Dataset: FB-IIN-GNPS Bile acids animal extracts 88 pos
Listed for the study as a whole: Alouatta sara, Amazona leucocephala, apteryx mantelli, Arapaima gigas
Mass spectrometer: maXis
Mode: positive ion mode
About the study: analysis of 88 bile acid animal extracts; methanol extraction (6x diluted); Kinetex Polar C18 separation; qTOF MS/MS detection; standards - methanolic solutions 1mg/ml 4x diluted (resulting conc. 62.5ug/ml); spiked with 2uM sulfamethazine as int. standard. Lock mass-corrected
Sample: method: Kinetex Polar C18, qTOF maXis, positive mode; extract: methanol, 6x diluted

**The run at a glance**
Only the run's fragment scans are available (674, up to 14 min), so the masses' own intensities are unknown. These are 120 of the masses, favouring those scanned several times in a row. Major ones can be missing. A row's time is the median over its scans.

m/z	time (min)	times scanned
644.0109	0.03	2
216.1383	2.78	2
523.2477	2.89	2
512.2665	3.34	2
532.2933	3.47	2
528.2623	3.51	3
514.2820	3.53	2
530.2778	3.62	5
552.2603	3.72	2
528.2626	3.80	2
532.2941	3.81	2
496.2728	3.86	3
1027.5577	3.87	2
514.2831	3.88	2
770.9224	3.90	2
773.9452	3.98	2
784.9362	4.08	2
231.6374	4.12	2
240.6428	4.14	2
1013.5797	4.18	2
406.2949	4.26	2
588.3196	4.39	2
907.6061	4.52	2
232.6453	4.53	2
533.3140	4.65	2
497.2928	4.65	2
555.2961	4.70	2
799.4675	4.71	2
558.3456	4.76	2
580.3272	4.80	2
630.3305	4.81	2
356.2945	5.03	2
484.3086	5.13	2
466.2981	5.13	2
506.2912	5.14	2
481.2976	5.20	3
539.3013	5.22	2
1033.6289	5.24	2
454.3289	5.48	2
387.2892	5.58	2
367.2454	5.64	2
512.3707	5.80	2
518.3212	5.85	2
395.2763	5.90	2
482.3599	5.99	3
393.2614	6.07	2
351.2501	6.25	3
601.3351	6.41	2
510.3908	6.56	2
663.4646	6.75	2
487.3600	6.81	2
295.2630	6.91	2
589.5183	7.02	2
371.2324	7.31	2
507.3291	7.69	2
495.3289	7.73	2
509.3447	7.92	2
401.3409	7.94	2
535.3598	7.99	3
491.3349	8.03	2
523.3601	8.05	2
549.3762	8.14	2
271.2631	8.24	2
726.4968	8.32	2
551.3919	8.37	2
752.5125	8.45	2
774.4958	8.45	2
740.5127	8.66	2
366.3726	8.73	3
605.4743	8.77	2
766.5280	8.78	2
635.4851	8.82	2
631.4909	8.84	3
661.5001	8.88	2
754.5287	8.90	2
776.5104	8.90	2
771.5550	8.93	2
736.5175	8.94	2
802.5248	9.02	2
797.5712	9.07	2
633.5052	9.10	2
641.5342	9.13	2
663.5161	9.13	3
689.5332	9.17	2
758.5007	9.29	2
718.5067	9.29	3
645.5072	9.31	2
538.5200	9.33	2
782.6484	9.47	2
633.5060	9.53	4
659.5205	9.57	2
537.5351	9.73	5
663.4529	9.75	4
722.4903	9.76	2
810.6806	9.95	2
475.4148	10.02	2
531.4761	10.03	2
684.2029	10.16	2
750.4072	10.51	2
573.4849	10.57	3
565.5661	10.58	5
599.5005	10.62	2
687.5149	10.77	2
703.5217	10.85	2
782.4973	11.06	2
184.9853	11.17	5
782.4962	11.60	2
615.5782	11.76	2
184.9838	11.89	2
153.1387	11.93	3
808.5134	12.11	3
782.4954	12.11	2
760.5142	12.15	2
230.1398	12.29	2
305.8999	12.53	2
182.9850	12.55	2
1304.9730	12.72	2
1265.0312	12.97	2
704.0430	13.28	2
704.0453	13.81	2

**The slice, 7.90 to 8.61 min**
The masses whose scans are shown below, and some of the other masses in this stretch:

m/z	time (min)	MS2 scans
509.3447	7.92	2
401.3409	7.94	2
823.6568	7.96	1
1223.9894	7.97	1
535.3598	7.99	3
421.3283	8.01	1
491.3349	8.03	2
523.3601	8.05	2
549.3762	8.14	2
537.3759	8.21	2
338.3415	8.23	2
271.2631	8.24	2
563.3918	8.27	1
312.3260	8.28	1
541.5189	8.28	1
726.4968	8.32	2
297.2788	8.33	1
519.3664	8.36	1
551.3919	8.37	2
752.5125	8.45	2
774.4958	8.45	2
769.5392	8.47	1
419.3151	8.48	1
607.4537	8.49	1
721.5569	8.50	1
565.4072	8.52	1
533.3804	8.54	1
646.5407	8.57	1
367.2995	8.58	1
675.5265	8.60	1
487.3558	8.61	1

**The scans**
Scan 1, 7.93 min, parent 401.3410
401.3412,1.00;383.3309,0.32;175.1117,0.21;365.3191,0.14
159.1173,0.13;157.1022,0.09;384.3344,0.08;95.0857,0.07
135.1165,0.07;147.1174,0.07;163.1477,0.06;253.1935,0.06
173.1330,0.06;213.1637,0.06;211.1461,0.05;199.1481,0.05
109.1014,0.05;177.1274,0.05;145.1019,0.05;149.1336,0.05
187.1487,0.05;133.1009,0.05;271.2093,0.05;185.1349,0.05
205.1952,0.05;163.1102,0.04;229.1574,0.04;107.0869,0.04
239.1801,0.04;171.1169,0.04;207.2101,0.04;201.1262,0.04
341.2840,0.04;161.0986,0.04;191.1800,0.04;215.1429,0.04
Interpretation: Ion C27H45O2+, likely [M+H]+ of C27H44O2; structure open.
Fragment ions:
  95.0857 C7H11+
  109.1014 C8H13+
  133.1009 C10H13+
  135.1165 C10H15+
  145.1019 C11H13+
  147.1174 C11H15+
  159.1173 C12H15+
  163.1477 C12H19+
  171.1169 C13H15+
  173.1330 C13H17+
  175.1117 C12H15O+
  177.1274 C12H17O+
  187.1487 C14H19+
  191.1800 C14H23+
  199.1481 C15H19+
  205.1952 C15H25+ loss of C12H20O2
  207.2101 C15H27+ loss of C12H18O2
  213.1637 C16H21+ loss of C11H24O2
  215.1429 C15H19O+ loss of C12H26O
  341.2840 C24H37O+ loss of C3H8O
  365.3191 C27H41+ loss of 2 H2O
  383.3309 C27H43O+ loss of H2O
  401.3412 C27H45O2+ (precursor)

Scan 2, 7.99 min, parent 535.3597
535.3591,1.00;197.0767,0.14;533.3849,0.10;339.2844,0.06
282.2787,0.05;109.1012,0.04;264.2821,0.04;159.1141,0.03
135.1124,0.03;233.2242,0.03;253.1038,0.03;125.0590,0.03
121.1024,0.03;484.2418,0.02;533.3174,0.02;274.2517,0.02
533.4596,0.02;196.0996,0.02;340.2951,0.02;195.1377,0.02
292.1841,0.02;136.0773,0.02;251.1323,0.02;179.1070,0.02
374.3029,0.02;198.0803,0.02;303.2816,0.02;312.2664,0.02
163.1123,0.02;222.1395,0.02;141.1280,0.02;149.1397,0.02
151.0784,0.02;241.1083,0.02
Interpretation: Low-mass fragments fit 163.1123 C11H15O+, 149.1397 C5H17N4O+, 141.1280 C9H17O+, 135.1124 C5H15N2O2+, 109.1012 C8H13+.

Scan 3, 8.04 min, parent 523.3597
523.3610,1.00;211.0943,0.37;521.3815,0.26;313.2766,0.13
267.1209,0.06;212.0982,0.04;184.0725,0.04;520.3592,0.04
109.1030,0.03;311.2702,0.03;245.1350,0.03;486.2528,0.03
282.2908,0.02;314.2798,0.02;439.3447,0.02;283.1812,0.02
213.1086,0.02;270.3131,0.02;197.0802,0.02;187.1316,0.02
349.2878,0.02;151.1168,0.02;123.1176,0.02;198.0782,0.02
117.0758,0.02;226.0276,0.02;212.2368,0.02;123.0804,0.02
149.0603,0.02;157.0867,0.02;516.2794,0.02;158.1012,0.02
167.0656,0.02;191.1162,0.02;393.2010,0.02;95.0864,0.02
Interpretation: Ion formula probably C28H52NaO7+.
Fragment ions:
  95.0864 C7H11+
  123.0804 C8H11O+
  123.1176 C9H15+
  149.0603 C9H9O2+
  157.0867 C8H13O3+
  197.0802 C10H13O4+
  211.0943 C9H16NaO4+
  245.1350 C10H22NaO5+
  267.1209 C12H20NaO5+
  349.2878 C26H37+
  523.3610 C28H52NaO7+ (precursor)

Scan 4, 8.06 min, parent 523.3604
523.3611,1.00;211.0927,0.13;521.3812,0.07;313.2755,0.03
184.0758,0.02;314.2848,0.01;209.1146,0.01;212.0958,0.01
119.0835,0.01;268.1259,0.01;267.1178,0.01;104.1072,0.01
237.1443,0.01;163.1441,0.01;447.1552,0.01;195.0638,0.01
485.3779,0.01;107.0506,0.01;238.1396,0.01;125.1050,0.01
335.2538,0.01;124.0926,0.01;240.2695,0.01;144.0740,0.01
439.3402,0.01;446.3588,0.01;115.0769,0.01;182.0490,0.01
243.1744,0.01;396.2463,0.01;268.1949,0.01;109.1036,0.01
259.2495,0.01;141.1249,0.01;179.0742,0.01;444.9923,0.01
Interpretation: Low-mass fragments fit 163.1441 C7H19N2O2+, 104.1072 C5H14NO+.

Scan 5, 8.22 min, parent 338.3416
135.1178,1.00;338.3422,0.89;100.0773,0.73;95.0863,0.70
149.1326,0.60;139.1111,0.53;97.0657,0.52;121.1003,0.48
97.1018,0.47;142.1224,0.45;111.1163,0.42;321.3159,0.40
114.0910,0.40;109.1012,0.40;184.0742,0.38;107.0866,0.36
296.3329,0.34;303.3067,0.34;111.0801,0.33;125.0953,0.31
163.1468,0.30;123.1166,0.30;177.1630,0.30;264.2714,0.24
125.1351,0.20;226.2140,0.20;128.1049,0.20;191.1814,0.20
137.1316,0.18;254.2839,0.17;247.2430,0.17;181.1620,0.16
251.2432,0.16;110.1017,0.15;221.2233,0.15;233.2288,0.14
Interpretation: Neutral losses: NH3 to 321.3159. Low-mass fragments fit 142.1224 C8H16NO+, 123.1166 C9H15+, 114.0910 C6H12NO+, 111.1163 C8H15+, 111.0801 C7H11O+, 109.1012 C8H13+, 97.1018 C7H13+.

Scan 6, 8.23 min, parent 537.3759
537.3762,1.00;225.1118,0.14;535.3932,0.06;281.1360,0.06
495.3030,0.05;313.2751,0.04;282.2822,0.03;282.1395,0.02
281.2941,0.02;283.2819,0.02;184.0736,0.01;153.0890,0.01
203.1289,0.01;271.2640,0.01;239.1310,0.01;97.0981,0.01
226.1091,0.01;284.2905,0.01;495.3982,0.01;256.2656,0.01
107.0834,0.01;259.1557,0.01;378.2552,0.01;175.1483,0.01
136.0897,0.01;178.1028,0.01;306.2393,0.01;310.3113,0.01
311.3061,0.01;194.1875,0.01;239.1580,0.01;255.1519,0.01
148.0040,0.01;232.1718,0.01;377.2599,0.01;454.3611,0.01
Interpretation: Ion formula probably C29H54NaO7+.

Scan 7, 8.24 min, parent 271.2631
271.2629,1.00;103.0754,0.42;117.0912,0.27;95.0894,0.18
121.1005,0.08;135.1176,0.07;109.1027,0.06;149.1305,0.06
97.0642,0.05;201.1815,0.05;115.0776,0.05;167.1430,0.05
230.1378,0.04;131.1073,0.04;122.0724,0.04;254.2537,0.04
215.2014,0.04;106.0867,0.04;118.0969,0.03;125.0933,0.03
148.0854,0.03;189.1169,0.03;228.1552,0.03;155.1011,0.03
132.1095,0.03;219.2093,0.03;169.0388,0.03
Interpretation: Tentatively Methyl hexadecanoate, CCCCCCCCCCCCCCCC(=O)OC or a related isomer (C17H34O2, [M+H]+). This scan alone may not settle the call.
Fragment ions:
  97.0642 C6H9O+
  103.0754 C5H11O2+ loss of C12H24
  117.0912 C6H13O2+ loss of C11H22
  121.1005 C9H13+
  131.1073 C7H15O2+ loss of C10H20
  135.1176 C10H15+
  215.2014 C13H27O2+ loss of C4H8
  271.2629 C17H35O2+ (precursor)

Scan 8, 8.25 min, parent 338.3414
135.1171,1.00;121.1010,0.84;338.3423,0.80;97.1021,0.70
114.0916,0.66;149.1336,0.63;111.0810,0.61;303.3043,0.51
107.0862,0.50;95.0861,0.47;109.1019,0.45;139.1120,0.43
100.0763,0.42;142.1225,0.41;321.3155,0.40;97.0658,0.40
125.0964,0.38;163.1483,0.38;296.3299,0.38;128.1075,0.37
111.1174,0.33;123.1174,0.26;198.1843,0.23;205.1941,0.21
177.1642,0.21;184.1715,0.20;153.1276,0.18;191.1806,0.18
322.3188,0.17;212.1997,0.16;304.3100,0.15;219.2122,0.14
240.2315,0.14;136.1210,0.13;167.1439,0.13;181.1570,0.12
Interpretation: A weak lead: FA 22:1 amide, C22H43NO, [M+H]+.
Fragment ions:
  95.0861 C7H11+
  97.1021 C7H13+
  100.0763 C5H10NO+
  107.0862 C8H11+
  109.1019 C8H13+
  111.0810 C7H11O+
  111.1174 C8H15+
  114.0916 C6H12NO+
  121.1010 C9H13+
  123.1174 C9H15+
  125.0964 C8H13O+
  128.1075 C7H14NO+
  135.1171 C10H15+
  139.1120 C9H15O+ loss of C13H29N
  142.1225 C8H16NO+ loss of C14H28
  153.1276 C10H17O+ loss of C12H27N
  163.1483 C12H19+
  167.1439 C11H19O+ loss of C11H25N
  177.1642 C13H21+
  198.1843 C12H24NO+ loss of C10H20
  240.2315 C15H30NO+ loss of C7H14
  303.3043 C22H39+ loss of H2O + NH3
  321.3155 C22H41O+ loss of NH3
  338.3423 C22H44NO+ (precursor)

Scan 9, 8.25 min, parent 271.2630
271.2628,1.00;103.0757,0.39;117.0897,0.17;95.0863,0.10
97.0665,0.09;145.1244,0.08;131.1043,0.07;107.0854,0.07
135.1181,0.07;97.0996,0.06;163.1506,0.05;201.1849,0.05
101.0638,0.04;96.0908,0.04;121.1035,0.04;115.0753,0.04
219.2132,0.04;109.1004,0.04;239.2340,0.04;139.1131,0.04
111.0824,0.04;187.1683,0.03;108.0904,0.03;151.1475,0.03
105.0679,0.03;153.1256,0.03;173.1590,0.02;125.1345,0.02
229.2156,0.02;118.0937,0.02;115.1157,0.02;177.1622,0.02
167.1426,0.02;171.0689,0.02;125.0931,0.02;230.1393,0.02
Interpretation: Tentatively Methyl hexadecanoate, CCCCCCCCCCCCCCCC(=O)OC or a related isomer (C17H34O2, [M+H]+).

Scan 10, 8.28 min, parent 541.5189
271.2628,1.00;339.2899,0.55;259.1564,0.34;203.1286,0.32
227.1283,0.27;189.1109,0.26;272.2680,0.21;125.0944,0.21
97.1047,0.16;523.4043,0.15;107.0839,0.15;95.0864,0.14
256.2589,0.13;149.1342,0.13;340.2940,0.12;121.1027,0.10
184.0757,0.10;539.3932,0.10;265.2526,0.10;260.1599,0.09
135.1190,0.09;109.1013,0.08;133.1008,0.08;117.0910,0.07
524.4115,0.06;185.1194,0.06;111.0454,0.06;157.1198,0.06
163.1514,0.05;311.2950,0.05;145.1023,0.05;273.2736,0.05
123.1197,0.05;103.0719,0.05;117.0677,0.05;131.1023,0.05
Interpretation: Comes out with scan 7, and together they fit one molecule, C17H34O2, as [M+H]+ there and [2M+H]+ here. That would make the ion C34H69O4+.

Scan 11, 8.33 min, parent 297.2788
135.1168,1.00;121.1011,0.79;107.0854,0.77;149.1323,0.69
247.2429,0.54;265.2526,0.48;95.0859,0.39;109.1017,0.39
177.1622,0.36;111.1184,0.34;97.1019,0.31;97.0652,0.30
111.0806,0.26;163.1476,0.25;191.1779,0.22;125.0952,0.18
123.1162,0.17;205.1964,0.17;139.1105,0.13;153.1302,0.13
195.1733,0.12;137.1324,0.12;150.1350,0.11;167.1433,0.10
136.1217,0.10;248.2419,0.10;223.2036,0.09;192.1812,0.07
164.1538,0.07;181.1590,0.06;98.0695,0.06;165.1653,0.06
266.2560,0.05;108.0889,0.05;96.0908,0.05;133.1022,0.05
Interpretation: A weak lead: FA 18:1 methyl ester, C19H36O2, [M+H]+.
Fragment ions:
  95.0859 C7H11+
  97.0652 C6H9O+
  97.1019 C7H13+
  107.0854 C8H11+
  109.1017 C8H13+ loss of C11H24O2
  111.0806 C7H11O+ loss of C12H26O
  121.1011 C9H13+
  123.1162 C9H15+ loss of C10H22O2
  125.0952 C8H13O+ loss of C11H24O
  135.1168 C10H15+
  137.1324 C10H17+ loss of C9H20O2
  149.1323 C11H17+
  163.1476 C12H19+
  167.1433 C11H19O+ loss of C8H18O
  181.1590 C12H21O+ loss of C7H16O
  247.2429 C18H31+
  265.2526 C18H33O+ loss of CH4O

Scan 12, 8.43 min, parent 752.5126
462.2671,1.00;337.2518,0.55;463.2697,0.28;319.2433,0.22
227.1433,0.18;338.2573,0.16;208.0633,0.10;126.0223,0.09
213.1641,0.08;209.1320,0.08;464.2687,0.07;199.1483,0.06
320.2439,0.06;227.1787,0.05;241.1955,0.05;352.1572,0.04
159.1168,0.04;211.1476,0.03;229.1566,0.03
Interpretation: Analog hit: *OC1CCC2(C)C(C1)CC(O)C1C2CC(O)C2(C)C(C(C)CCC(=O)O)CCC12 with * = one 16:1 acyl chain | [M+H]+ | delta +107.0041 | +C2H5NO2S. Ion C42H74NO8S+, neutral C42H73NO8S. The scaffold is a hypothesis.
Fragment ions:
  159.1168 C12H15+
  199.1483 C15H19+
  209.1320 C16H17+
  211.1476 C16H19+
  213.1641 C16H21+
  227.1433 C16H19O+
  227.1787 C17H23+
  241.1955 C18H25+
  337.2518 C24H33O+
  352.1572 C18H26NO4S+
  462.2671 C26H40NO4S+

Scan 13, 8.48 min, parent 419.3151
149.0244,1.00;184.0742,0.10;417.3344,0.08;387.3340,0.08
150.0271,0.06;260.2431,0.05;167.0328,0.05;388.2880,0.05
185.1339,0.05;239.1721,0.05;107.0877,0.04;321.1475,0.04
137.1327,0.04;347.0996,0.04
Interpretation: Ion C26H43O4+, likely [M+H]+ of C26H42O4; structure open.

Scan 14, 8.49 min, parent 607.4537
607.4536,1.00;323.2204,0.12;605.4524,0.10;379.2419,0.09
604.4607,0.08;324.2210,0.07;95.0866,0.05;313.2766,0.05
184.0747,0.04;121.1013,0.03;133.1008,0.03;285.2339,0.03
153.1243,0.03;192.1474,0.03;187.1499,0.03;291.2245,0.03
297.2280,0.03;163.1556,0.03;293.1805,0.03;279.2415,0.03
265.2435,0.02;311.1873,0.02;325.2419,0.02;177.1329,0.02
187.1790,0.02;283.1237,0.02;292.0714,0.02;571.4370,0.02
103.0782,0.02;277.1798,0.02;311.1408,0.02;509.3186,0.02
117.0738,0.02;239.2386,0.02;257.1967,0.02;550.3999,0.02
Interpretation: Low-mass fragments fit 163.1556 C6H19N4O+, 133.1008 C10H13+, 121.1013 C9H13+.

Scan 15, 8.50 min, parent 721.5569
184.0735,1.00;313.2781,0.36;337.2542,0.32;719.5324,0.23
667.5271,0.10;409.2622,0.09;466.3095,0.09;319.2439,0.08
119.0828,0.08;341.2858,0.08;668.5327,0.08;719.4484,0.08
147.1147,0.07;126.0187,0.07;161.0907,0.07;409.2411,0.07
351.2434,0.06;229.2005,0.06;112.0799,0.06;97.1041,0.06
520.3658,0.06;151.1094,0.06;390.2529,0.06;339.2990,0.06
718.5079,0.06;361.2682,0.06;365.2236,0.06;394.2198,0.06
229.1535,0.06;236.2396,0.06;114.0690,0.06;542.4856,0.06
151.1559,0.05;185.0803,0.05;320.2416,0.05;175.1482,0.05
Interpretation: Neutral losses: 3 H2O to 667.5271. Low-mass fragments fit 126.0187 C5H4NO3+.

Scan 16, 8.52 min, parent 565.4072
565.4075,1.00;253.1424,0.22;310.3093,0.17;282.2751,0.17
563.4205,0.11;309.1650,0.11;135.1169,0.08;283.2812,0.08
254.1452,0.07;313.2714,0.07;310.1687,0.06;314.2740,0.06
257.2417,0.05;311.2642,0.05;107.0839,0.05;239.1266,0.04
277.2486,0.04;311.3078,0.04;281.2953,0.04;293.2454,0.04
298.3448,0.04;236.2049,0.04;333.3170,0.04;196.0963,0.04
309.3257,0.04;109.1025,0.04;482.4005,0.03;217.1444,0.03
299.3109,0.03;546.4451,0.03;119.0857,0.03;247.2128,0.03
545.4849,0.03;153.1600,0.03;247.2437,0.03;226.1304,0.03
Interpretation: Low-mass fragments fit 135.1169 C10H15+, 119.0857 C9H11+.

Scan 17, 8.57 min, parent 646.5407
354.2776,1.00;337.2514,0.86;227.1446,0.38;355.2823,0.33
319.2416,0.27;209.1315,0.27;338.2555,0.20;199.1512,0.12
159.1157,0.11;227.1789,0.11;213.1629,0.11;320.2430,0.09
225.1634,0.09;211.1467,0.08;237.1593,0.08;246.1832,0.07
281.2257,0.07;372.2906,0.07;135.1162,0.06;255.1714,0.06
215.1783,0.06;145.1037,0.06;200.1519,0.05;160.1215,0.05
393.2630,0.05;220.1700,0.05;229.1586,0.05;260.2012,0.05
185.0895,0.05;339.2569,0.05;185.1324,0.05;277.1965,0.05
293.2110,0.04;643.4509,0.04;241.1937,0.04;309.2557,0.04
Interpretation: Ion formula probably C40H72NO5+.
Fragment ions:
  135.1162 C10H15+
  185.1324 C14H17+
  209.1315 C16H17+
  213.1629 C16H21+
  220.1700 C14H22NO+
  225.1634 C17H21+
  227.1789 C17H23+
  229.1586 C16H21O+
  260.2012 C17H26NO+
  281.2257 C21H29+
  293.2110 C18H29O3+
  319.2416 C24H31+
  337.2514 C24H33O+
  372.2906 C24H38NO2+
  393.2630 C23H37O5+

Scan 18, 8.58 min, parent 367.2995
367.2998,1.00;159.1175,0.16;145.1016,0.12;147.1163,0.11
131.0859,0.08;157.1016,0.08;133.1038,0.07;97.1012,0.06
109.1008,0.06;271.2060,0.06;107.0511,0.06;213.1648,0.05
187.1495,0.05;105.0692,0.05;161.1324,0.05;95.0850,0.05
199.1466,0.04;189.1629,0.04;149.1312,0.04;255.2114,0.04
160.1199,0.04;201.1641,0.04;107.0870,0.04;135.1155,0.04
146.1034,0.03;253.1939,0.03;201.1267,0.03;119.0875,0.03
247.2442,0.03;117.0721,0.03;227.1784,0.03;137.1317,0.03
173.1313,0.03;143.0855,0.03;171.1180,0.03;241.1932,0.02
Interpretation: Ion formula probably C26H39O+.
Fragment ions:
  95.0850 C7H11+
  97.1012 C7H13+
  105.0692 C8H9+
  109.1008 C8H13+
  131.0859 C10H11+
  137.1317 C10H17+
  143.0855 C11H11+
  145.1016 C11H13+
  147.1163 C11H15+
  157.1016 C12H13+
  159.1175 C12H15+
  161.1324 C12H17+
  189.1629 C14H21+ loss of C12H18O
  201.1267 C14H17O+ loss of C12H22
  201.1641 C15H21+ loss of C11H18O
  227.1784 C17H23+ loss of C9H16O
  255.2114 C19H27+ loss of C7H12O
  271.2060 C19H27O+ loss of C7H12
  367.2998 C26H39O+ (precursor)

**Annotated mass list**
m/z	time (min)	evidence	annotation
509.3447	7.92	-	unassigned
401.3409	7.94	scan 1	probably C27H44O2 [M+H]+
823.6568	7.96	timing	probably [2M+Na]+ of the molecule that gives 401.3409 (C27H44O2)
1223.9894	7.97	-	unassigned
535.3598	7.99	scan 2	unassigned
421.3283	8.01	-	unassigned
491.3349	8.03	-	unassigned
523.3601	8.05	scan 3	tentatively C28H52NaO7+
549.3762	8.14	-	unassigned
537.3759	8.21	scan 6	tentatively C29H54NaO7+
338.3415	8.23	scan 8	tentatively FA 22:1 amide, C22H43NO [M+H]+, usually a lab contaminant
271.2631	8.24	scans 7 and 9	tentatively Methyl hexadecanoate or an isomer, C17H34O2 [M+H]+
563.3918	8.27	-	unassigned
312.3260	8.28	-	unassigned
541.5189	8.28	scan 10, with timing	probably [2M+H]+ of the molecule that gives 271.2631 (tentatively Methyl hexadecanoate or an isomer)
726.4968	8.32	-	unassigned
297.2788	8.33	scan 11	tentatively FA 18:1 methyl ester, C19H36O2 [M+H]+
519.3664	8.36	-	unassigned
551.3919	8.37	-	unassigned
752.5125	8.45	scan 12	probably C42H73NO8S [M+H]+
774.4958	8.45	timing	probably [M+Na]+ of the molecule that gives 752.5125 (C42H73NO8S)
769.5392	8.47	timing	probably [M+NH4]+ of the molecule that gives 752.5125 (C42H73NO8S)
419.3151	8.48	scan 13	probably C26H42O4 [M+H]+
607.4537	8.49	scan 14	unassigned
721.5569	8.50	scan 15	unassigned
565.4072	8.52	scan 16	unassigned
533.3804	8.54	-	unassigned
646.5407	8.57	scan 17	tentatively C40H72NO5+
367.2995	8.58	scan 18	tentatively C26H39O+
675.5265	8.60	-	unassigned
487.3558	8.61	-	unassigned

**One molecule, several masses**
- At 7.94 min, 2 masses probably come from one molecule, C27H44O2: 401.3409 [M+H]+ and 823.6568 [2M+Na]+.
- At 8.24 min, 2 masses probably come from one molecule, tentatively Methyl hexadecanoate or an isomer (C17H34O2): 271.2631 [M+H]+ and 541.5189 [2M+H]+.
- At 8.45 min, 3 masses probably come from one molecule, C42H73NO8S: 752.5125 [M+H]+, 774.4958 [M+Na]+ and 769.5392 [M+NH4]+.